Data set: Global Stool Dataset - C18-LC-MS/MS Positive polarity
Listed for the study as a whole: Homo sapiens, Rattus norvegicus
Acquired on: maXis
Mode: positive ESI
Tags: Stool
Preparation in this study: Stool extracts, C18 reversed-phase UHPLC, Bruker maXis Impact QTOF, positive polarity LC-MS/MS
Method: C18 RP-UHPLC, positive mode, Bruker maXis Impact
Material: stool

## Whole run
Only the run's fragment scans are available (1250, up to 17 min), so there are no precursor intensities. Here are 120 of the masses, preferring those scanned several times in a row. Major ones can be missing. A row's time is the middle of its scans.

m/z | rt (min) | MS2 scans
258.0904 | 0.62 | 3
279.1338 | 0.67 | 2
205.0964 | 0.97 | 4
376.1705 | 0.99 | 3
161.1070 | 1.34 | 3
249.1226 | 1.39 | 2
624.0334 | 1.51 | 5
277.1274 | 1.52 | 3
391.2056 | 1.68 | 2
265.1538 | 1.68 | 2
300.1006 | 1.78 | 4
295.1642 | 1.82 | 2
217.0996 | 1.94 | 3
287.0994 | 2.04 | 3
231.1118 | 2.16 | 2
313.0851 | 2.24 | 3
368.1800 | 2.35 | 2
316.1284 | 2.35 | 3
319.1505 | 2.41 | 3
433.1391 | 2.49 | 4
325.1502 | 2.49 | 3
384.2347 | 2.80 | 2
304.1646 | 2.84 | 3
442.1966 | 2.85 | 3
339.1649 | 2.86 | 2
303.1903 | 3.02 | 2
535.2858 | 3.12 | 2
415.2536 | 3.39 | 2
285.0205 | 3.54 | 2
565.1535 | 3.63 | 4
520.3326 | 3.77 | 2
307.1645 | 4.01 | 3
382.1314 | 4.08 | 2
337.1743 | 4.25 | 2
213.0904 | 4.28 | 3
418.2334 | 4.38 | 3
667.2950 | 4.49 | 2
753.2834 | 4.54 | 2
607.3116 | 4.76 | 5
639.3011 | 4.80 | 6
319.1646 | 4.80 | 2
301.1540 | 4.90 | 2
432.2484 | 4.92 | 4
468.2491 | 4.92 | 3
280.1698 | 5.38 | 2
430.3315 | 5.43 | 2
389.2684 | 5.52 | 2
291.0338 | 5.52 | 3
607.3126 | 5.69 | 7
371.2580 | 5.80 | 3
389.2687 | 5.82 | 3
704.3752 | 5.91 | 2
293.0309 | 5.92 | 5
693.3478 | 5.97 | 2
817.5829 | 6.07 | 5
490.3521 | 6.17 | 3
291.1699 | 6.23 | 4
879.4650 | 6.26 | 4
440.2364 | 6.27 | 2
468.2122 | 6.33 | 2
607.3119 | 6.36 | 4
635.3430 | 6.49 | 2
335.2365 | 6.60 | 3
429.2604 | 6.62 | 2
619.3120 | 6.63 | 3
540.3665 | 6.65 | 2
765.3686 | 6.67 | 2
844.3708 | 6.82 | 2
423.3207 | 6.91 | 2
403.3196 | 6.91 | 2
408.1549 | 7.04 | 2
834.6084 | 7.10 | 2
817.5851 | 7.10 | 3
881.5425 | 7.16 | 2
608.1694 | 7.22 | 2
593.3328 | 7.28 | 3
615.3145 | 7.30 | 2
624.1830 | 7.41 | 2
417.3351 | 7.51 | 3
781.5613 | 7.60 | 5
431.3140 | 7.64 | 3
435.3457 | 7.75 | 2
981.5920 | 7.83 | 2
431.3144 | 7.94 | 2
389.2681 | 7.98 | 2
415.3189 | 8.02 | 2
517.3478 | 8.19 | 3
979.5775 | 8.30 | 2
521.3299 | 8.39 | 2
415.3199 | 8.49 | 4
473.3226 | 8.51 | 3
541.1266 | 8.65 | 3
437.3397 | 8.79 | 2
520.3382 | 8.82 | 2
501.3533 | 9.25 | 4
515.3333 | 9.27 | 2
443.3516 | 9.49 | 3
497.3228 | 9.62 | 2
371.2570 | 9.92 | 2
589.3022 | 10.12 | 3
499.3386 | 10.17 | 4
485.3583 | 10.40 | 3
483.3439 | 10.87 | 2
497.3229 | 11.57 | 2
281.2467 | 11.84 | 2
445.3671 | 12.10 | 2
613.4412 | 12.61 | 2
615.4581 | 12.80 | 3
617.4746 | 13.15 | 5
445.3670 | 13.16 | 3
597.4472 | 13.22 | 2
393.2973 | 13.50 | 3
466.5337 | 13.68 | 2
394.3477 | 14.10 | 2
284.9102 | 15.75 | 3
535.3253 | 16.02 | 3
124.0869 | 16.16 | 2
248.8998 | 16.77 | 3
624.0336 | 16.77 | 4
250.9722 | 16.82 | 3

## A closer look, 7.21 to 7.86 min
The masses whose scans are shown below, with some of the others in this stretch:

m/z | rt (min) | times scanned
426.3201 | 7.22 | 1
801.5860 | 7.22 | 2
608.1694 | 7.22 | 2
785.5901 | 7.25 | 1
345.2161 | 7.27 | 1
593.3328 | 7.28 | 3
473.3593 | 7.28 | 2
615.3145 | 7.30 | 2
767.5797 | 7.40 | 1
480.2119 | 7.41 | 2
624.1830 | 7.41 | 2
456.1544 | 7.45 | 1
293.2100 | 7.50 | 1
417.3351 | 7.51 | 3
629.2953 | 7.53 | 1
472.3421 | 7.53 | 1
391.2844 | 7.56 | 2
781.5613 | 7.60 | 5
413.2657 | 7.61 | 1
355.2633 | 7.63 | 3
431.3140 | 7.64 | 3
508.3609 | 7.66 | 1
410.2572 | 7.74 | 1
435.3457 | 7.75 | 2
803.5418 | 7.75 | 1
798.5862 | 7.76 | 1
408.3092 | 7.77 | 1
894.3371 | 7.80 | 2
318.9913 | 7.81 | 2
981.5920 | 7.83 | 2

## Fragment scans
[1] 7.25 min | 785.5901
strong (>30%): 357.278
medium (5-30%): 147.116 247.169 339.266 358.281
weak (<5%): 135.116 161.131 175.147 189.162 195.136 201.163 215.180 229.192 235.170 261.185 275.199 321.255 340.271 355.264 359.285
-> Ion formula C48H81O8+; adduct and structure open. Estimated probability 1.00. Class: Steroids and steroid derivatives.
Annotated peaks:
- 357.278 C24H37O2+
- 339.266 C24H35O+
- 321.255 C24H33+
- 247.169 C16H23O2+
- 201.163 C15H21+
- 147.116 C11H15+

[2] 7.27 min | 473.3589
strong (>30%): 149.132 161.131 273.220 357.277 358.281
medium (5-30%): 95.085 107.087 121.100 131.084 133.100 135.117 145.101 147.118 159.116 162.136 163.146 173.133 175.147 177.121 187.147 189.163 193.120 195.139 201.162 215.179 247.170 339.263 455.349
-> Precursor loses H2O to 455.349. Low-mass fragments fit 173.133 C13H17+, 161.131 C12H17+, 159.116 C12H15+, 149.132 C11H17+, 145.101 C11H13+, 135.117 C10H15+, 133.100 C10H13+, 121.100 C9H13+, 95.085 C7H11+. Candidate ion formulas, none certain: C28H50NaO4+, score 0.10. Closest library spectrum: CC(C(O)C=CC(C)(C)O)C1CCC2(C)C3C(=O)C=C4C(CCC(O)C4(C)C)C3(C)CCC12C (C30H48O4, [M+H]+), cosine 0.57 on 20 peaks; too weak to name it.

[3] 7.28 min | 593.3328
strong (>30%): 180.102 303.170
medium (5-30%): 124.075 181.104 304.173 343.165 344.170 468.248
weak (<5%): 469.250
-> Tentatively Urobilinogen, CCC1=C(C)C(Cc2[nH]c(Cc3[nH]c(CC4NC(=O)C(C)=C4CC)c(C)c3CCC(=O)O)c(CCC(=O)O)c2C)NC1=O (C33H44N4O6, [M+H]+). Estimated probability 0.69. Class: Tetrapyrroles and derivatives.
Candidates for C33H44N4O6 [M+H]+, with the chance of each:
- 69% Urobilinogen, CCC1=C(C)C(Cc2[nH]c(Cc3[nH]c(CC4NC(=O)C(C)=C4CC)c(C)c3CCC(=O)O)c(CCC(=O)O)c2C)NC1=O
- 6% CCC1=C(C)C(Cc2[nH]c(Cc3[nH]c(CC4NC(=O)C(CC)=C4C)c(C)c3CCC(=O)O)c(CCC(=O)O)c2C)NC1=O
- 25% not listed
Annotated peaks:
- 468.248 C26H34N3O5+
- 344.170 C19H24N2O4+•
- 343.165 C19H23N2O4+
- 303.170 C17H23N2O3+
- 180.102 C10H14NO2+
- 124.075 C7H10NO+

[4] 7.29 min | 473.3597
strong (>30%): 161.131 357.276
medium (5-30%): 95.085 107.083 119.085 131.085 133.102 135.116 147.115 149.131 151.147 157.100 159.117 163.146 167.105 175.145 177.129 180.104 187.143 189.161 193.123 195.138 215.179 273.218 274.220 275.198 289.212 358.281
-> Low-mass fragments fit 161.131 C12H17+, 159.117 C12H15+, 157.100 C12H13+, 135.116 C10H15+, 133.102 C10H13+, 131.085 C10H11+, 119.085 C9H11+, 95.085 C7H11+. Candidate ion formulas, none certain: C28H50NaO4+, score 0.15. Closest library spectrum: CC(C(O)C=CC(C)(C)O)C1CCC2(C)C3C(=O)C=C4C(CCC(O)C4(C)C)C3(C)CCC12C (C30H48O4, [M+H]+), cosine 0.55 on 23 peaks; too weak to name it.

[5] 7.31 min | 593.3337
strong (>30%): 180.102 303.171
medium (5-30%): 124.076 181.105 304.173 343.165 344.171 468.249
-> Tentatively Urobilinogen, CCC1=C(C)C(Cc2[nH]c(Cc3[nH]c(CC4NC(=O)C(C)=C4CC)c(C)c3CCC(=O)O)c(CCC(=O)O)c2C)NC1=O (C33H44N4O6, [M+H]+). Estimated probability 0.69. Class: Tetrapyrroles and derivatives.
Candidates for C33H44N4O6 [M+H]+, with the chance of each:
- 69% Urobilinogen, CCC1=C(C)C(Cc2[nH]c(Cc3[nH]c(CC4NC(=O)C(C)=C4CC)c(C)c3CCC(=O)O)c(CCC(=O)O)c2C)NC1=O
- 6% CCC1=C(C)C(Cc2[nH]c(Cc3[nH]c(CC4NC(=O)C(CC)=C4C)c(C)c3CCC(=O)O)c(CCC(=O)O)c2C)NC1=O
- 25% not listed
Annotated peaks:
- 344.171 C19H24N2O4+•
- 343.165 C19H23N2O4+
- 303.171 C17H23N2O3+
- 180.102 C10H14NO2+
- 124.076 C7H10NO+

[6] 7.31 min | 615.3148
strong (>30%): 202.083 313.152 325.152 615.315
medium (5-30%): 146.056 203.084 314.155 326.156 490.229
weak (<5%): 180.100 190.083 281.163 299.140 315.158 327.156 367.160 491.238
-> Elutes with scan 3, and together they fit one molecule, C33H44N4O6, as [M+H]+ there and [M+Na]+ here. Likely Urobilinogen, CCC1=C(C)C(Cc2[nH]c(Cc3[nH]c(CC4NC(=O)C(C)=C4CC)c(C)c3CCC(=O)O)c(CCC(=O)O)c2C)NC1=O (C33H44N4O6, [M+Na]+). Estimated probability 0.71. Class: Tetrapyrroles and derivatives.
Candidates for C33H44N4O6 [M+Na]+, with the chance of each:
- 71% Urobilinogen, CCC1=C(C)C(Cc2[nH]c(Cc3[nH]c(CC4NC(=O)C(C)=C4CC)c(C)c3CCC(=O)O)c(CCC(=O)O)c2C)NC1=O
- 8% CCC1=C(C)C(Cc2[nH]c(Cc3[nH]c(CC4NC(=O)C(CC)=C4C)c(C)c3CCC(=O)O)c(CCC(=O)O)c2C)NC1=O
- 21% not listed
Annotated peaks:
- 615.315 C33H44N4NaO6+ precursor
- 202.083 C10H13NNaO2+
- 190.083 C9H13NNaO2+
- 180.100 C8H15NNaO2+

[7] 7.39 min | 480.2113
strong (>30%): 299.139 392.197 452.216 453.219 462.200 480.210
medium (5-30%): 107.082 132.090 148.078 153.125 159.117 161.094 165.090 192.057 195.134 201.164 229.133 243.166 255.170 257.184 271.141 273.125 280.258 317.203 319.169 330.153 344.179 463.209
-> Tentative composition C26H30N3O6+. This scan alone may not settle the call. Estimated probability 0.78.
Annotated peaks:
- 480.210 C26H30N3O6+ precursor
- 463.209 C26H29N3O5+•
- 462.200 C26H28N3O5+ (loss of H2O)
- 452.216 C25H30N3O5+ (loss of CO)
- 392.197 C23H26N3O3+ (loss of C3H4O3)
- 319.169 C22H23O2+
- 299.139 C17H19N2O3+
- 255.170 C13H23N2O3+
- 229.133 C14H17N2O+
- 201.164 C15H21+
- 195.134 C7H19N2O4+
- 192.057 C14H8O+•
- 165.090 C10H13O2+
- 161.094 C9H11N3+•
- 159.117 C12H15+
- 107.082 C3H11N2O2+

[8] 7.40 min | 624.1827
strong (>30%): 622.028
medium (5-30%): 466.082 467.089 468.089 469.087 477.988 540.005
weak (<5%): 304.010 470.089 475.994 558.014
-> Tentative composition C27H34N3O12S+. Some main peaks are unassigned, so the spectrum may be mixed.

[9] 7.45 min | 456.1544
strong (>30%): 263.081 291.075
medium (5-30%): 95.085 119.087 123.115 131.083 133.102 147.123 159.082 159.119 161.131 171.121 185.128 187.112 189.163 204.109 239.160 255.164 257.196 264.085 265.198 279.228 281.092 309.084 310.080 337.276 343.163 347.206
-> Ion C26H22N3O5+, likely [M+H]+ of C26H21N3O5; structure open. This scan alone may not settle the call. Estimated probability 0.78.
Candidates for C26H21N3O5 [M+H]+, with the chance of each:
- 17% O=C(NC(Cc1ccccc1)C(=O)O)c1cc2c([nH]c3ccccc32)c(-c2ccc(CO)o2)n1 (in silico)
- 83% not listed
Annotated peaks:
- 310.080 C16H12N3O4+
- 309.084 C17H13N2O4+
- 291.075 C17H11N2O3+
- 281.092 C16H13N2O3+
- 263.081 C16H11N2O2+
- 187.112 C13H15O+
- 95.085 C7H11+

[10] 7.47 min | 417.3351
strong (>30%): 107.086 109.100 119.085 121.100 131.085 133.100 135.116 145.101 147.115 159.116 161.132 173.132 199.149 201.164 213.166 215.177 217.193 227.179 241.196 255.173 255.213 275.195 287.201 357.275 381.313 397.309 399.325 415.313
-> Ion formula C27H45O3+; adduct and structure open. Estimated probability 0.99. Class: Steroids and steroid derivatives.
Candidates, with the chance of each:
- 9% 7beta-isopropylchenodeoxycholic acid, CC(CCC(=O)O)C1CCC2C3C(CCC12C)C1(C)CCC(O)CC1CC3(O)C(C)C as [M+H-H2O]+
- 5% C=CCOC(=O)CCC(C)C1CCC2C3CCC4CC(O)CCC4(C)C3CCC12C as [M+H]+
- 86% not listed
Annotated peaks:
- 399.325 C27H43O2+ (loss of H2O)
- 381.313 C27H41O+ (loss of 2 H2O)
- 287.201 C19H27O2+
- 227.179 C17H23+
- 217.193 C16H25+
- 201.164 C15H21+
- 199.149 C15H19+
- 173.132 C13H17+
- 161.132 C12H17+
- 159.116 C12H15+
- 145.101 C11H13+
- 135.116 C10H15+
- 133.100 C10H13+
- 131.085 C10H11+
- 121.100 C9H13+
- 119.085 C9H11+
- 109.100 C8H13+
- 107.086 C8H11+

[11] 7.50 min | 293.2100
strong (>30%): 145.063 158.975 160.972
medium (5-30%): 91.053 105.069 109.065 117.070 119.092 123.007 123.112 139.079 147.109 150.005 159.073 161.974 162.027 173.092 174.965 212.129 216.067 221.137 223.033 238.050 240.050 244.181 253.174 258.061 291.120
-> Low-mass fragments fit 117.070 C9H9+, 109.065 C7H9O+. No formula scored well. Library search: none.

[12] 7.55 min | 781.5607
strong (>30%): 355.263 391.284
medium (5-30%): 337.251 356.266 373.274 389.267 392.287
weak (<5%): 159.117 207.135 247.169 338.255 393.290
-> Ion formula C48H77O8+; adduct and structure open. Estimated probability 0.99. Class: Steroids and steroid derivatives.
Annotated peaks:
- 391.284 C24H39O4+
- 389.267 C24H37O4+
- 373.274 C24H37O3+
- 355.263 C24H35O2+
- 337.251 C24H33O+

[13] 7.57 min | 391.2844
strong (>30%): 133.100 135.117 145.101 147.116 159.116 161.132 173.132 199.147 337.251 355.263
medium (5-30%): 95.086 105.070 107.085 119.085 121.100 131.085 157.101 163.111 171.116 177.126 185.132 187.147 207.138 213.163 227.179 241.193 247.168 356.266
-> Ion formula C24H39O4+; adduct and structure open. Estimated probability 1.00. Class: Steroids and steroid derivatives. May be an in-source fragment.
Annotated peaks:
- 355.263 C24H35O2+ (loss of 2 H2O)
- 337.251 C24H33O+ (loss of 3 H2O)
- 247.168 C16H23O2+
- 241.193 C18H25+
- 227.179 C17H23+
- 213.163 C16H21+
- 207.138 C13H19O2+
- 199.147 C15H19+
- 187.147 C14H19+
- 185.132 C14H17+
- 177.126 C12H17O+
- 173.132 C13H17+
- 171.116 C13H15+
- 163.111 C11H15O+
- 161.132 C12H17+
- 159.116 C12H15+
- 157.101 C12H13+
- 147.116 C11H15+
- 145.101 C11H13+
- 135.117 C10H15+
- 133.100 C10H13+
- 131.085 C10H11+
- 121.100 C9H13+
- 119.085 C9H11+
- 107.085 C8H11+
- 105.070 C8H9+
- 95.086 C7H11+

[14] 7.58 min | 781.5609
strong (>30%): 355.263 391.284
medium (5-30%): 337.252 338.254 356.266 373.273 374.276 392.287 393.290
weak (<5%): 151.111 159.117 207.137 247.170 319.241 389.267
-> Ion formula C48H77O8+; adduct and structure open. Estimated probability 0.99. Class: Steroids and steroid derivatives.
Annotated peaks:
- 391.284 C24H39O4+
- 373.273 C24H37O3+
- 355.263 C24H35O2+
- 337.252 C24H33O+
- 247.170 C16H23O2+
- 207.137 C13H19O2+
- 159.117 C12H15+
- 151.111 C10H15O+

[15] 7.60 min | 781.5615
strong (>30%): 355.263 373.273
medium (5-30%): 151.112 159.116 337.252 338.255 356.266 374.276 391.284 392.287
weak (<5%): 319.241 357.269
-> Ion formula C48H77O8+; adduct and structure open. Estimated probability 1.00. Class: Steroids and steroid derivatives.
Annotated peaks:
- 391.284 C24H39O4+
- 373.273 C24H37O3+
- 355.263 C24H35O2+
- 337.252 C24H33O+
- 319.241 C24H31+
- 159.116 C12H15+
- 151.112 C10H15O+

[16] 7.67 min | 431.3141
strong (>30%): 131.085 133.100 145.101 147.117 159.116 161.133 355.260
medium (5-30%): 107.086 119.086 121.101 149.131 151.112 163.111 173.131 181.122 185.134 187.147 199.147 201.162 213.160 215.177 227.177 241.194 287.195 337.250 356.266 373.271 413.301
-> Tentative composition C27H43O4+. Estimated probability 0.73. Class: Steroids and steroid derivatives.
Candidates for C27H44O5 [M+H-H2O]+, with the chance of each:
- 4% CC(CCC(=O)OCCCO)C1CCC2C3C(O)CC4CC(=O)CCC4(C)C3CCC12C
- 4% CC(CCC(=O)OCCCO)C1CCC2C3CC(=O)C4CC(O)CCC4(C)C3CCC12C
- 3% CC(CC(=O)OCC=CCO)C1CCC2C3C(O)CC4CC(O)CCC4(C)C3CCC12C
- 89% not listed
Annotated peaks:
- 413.301 C27H41O3+ (loss of H2O)
- 373.271 C24H37O3+ (loss of C3H6O)
- 355.260 C24H35O2+ (loss of C3H8O2)
- 337.250 C24H33O+
- 241.194 C18H25+
- 201.162 C15H21+
- 199.147 C15H19+
- 187.147 C14H19+
- 181.122 C11H17O2+
- 173.131 C13H17+
- 163.111 C11H15O+
- 159.116 C12H15+
- 151.112 C10H15O+
- 147.117 C11H15+
- 145.101 C11H13+
- 133.100 C10H13+
- 131.085 C10H11+
- 121.101 C9H13+
- 119.086 C9H11+
- 107.086 C8H11+

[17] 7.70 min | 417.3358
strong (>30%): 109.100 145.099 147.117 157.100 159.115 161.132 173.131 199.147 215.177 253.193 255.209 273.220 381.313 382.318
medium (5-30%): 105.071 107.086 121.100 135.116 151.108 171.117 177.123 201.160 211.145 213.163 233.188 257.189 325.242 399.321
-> Ion formula C27H45O3+; adduct and structure open. Estimated probability 1.00. Class: Steroids and steroid derivatives.
Annotated peaks:
- 381.313 C27H41O+ (loss of 2 H2O)
- 273.220 C19H29O+
- 257.189 C18H25O+
- 255.209 C19H27+
- 233.188 C16H25O+
- 213.163 C16H21+
- 199.147 C15H19+
- 173.131 C13H17+
- 171.117 C13H15+
- 161.132 C12H17+
- 159.115 C12H15+
- 157.100 C12H13+
- 147.117 C11H15+
- 135.116 C10H15+
- 121.100 C9H13+
- 109.100 C8H13+
- 107.086 C8H11+
- 105.071 C8H9+

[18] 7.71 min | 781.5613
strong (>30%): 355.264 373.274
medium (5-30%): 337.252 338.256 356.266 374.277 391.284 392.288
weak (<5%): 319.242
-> Ion formula C48H77O8+; adduct and structure open. Estimated probability 1.00. Class: Steroids and steroid derivatives.
Annotated peaks:
- 391.284 C24H39O4+
- 373.274 C24H37O3+
- 355.264 C24H35O2+
- 337.252 C24H33O+

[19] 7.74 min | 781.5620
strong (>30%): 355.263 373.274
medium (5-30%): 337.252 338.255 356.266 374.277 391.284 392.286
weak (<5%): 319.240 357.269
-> Ion formula C48H77O8+; adduct and structure open. Estimated probability 1.00. Class: Steroids and steroid derivatives.
Annotated peaks:
- 391.284 C24H39O4+
- 373.274 C24H37O3+
- 355.263 C24H35O2+
- 337.252 C24H33O+

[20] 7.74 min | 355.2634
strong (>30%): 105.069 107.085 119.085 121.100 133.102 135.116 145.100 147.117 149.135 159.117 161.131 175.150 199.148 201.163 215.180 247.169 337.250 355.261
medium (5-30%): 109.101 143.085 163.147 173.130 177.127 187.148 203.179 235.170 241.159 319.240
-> Ion formula C24H35O2+; adduct and structure open. Estimated probability 1.00. Class: Steroids and steroid derivatives. May be an in-source fragment.
Annotated peaks:
- 355.261 C24H35O2+ precursor
- 337.250 C24H33O+ (loss of H2O)
- 319.240 C24H31+ (loss of 2 H2O)
- 247.169 C16H23O2+
- 241.159 C17H21O+
- 235.170 C15H23O2+
- 203.179 C15H23+
- 201.163 C15H21+
- 199.148 C15H19+
- 187.148 C14H19+
- 177.127 C12H17O+
- 163.147 C12H19+
- 161.131 C12H17+
- 159.117 C12H15+
- 147.117 C11H15+
- 145.100 C11H13+
- 143.085 C11H11+
- 135.116 C10H15+
- 121.100 C9H13+
- 119.085 C9H11+
- 109.101 C8H13+
- 107.085 C8H11+
- 105.069 C8H9+

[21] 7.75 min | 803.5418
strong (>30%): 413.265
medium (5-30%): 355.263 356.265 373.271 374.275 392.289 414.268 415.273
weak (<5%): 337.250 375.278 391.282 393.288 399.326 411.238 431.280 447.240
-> Ion formula C48H76NaO8+; adduct and structure open. Estimated probability 1.00. Class: Steroids and steroid derivatives.
Annotated peaks:
- 355.263 C24H35O2+

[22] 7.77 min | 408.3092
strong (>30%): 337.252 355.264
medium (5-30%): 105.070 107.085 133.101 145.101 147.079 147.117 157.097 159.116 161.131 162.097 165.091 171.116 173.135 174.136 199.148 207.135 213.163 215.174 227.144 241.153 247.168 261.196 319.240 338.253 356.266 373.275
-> Tentatively 3a,7k-chenodeoxy-cholic-acid, CC(CCC(=O)O)C1CCC2C3C(=O)CC4CC(O)CCC4(C)C3CCC12C (C24H38O4, [M+NH4]+). Estimated probability 0.51. Class: Steroids and steroid derivatives.
Candidates for C24H38O4 [M+NH4]+, with the chance of each:
- 51% 3a,7k-chenodeoxy-cholic-acid, CC(CCC(=O)O)C1CCC2C3C(=O)CC4CC(O)CCC4(C)C3CCC12C
- 17% Apocholic acid, CC(CCC(=O)O)C1CCC2=C3CCC4CC(O)CCC4(C)C3CC(O)C21C
- 8% CC(CCC(=O)O)C1CCC2C3CC(=O)C4CC(O)CCC4(C)C3CCC12C
- 4% 3beta-Hydroxy-11-oxo-5beta-cholan-24-oic Acid, CC(CCC(=O)O)C1CCC2C3CCC4CC(O)CCC4(C)C3C(=O)CC12C
- 20% not listed
Annotated peaks:
- 373.275 C24H37O3+ (loss of H2O + NH3)
- 355.264 C24H35O2+ (loss of 2 H2O + NH3)
- 337.252 C24H33O+
- 319.240 C24H31+
- 247.168 C16H23O2+
- 213.163 C16H21+
- 199.148 C15H19+
- 171.116 C13H15+
- 165.091 C10H13O2+
- 161.131 C12H17+
- 159.116 C12H15+
- 147.117 C11H15+
- 147.079 C10H11O+
- 145.101 C11H13+
- 133.101 C10H13+
- 107.085 C8H11+
- 105.070 C8H9+

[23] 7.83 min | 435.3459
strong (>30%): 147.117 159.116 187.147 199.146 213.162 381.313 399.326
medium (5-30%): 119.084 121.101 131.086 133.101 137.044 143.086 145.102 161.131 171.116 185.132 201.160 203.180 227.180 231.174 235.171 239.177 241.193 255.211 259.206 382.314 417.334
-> Ion formula C27H47O4+; adduct and structure open. Estimated probability 1.00. Class: Steroids and steroid derivatives.
Annotated peaks:
- 417.334 C27H45O3+ (loss of H2O)
- 399.326 C27H43O2+ (loss of 2 H2O)
- 381.313 C27H41O+ (loss of 3 H2O)
- 259.206 C18H27O+
- 231.174 C16H23O+
- 227.180 C17H23+
- 213.162 C16H21+
- 203.180 C15H23+
- 199.146 C15H19+
- 187.147 C14H19+
- 185.132 C14H17+
- 171.116 C13H15+
- 161.131 C12H17+
- 159.116 C12H15+
- 147.117 C11H15+
- 143.086 C11H11+
- 133.101 C10H13+
- 131.086 C10H11+
- 121.101 C9H13+
- 119.084 C9H11+

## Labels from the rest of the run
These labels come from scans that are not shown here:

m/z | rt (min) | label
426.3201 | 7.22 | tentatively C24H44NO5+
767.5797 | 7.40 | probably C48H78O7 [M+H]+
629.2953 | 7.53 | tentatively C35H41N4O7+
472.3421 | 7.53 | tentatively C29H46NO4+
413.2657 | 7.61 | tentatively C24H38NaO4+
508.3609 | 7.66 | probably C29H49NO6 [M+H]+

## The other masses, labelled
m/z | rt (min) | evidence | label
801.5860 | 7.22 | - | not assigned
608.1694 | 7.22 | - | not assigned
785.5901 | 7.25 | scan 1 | C48H81O8+
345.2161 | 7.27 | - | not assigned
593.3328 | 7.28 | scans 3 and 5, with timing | probably [M+H]+ of the molecule that gives 615.3145 (likely Urobilinogen)
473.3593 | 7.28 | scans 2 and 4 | not assigned
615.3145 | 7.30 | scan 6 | likely Urobilinogen, C33H44N4O6 [M+Na]+
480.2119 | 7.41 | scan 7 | tentatively C26H30N3O6+
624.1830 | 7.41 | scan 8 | tentatively C27H34N3O12S+ (the spectrum may be mixed)
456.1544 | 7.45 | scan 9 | probably C26H21N3O5 [M+H]+
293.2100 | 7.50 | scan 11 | not assigned
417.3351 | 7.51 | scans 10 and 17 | C27H45O3+
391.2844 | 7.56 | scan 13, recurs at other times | C24H39O4+ (perhaps background, or a peak's tail)
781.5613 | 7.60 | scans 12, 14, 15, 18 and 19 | C48H77O8+
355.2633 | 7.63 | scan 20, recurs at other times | C24H35O2+ (perhaps background, or a peak's tail)
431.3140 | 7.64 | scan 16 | tentatively C27H43O4+
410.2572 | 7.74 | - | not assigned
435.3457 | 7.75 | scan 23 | C27H47O4+
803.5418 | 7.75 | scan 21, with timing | probably [2M+Na]+ of the molecule that gives 408.3092 (tentatively 3a,7k-chenodeoxy-cholic-acid)
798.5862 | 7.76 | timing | probably [2M+NH4]+ of the molecule that gives 408.3092 (tentatively 3a,7k-chenodeoxy-cholic-acid)
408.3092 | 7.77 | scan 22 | tentatively 3a,7k-chenodeoxy-cholic-acid, C24H38O4 [M+NH4]+
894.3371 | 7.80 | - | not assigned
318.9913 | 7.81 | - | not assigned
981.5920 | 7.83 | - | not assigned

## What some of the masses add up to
- At 7.30 min, 2 masses probably come from one molecule, likely Urobilinogen (C33H44N4O6): 615.3145 [M+Na]+ and 593.3328 [M+H]+.
- At 7.77 min, 3 masses probably come from one molecule, tentatively 3a,7k-chenodeoxy-cholic-acid (C24H38O4): 408.3092 [M+NH4]+, 803.5418 [2M+Na]+ and 798.5862 [2M+NH4]+.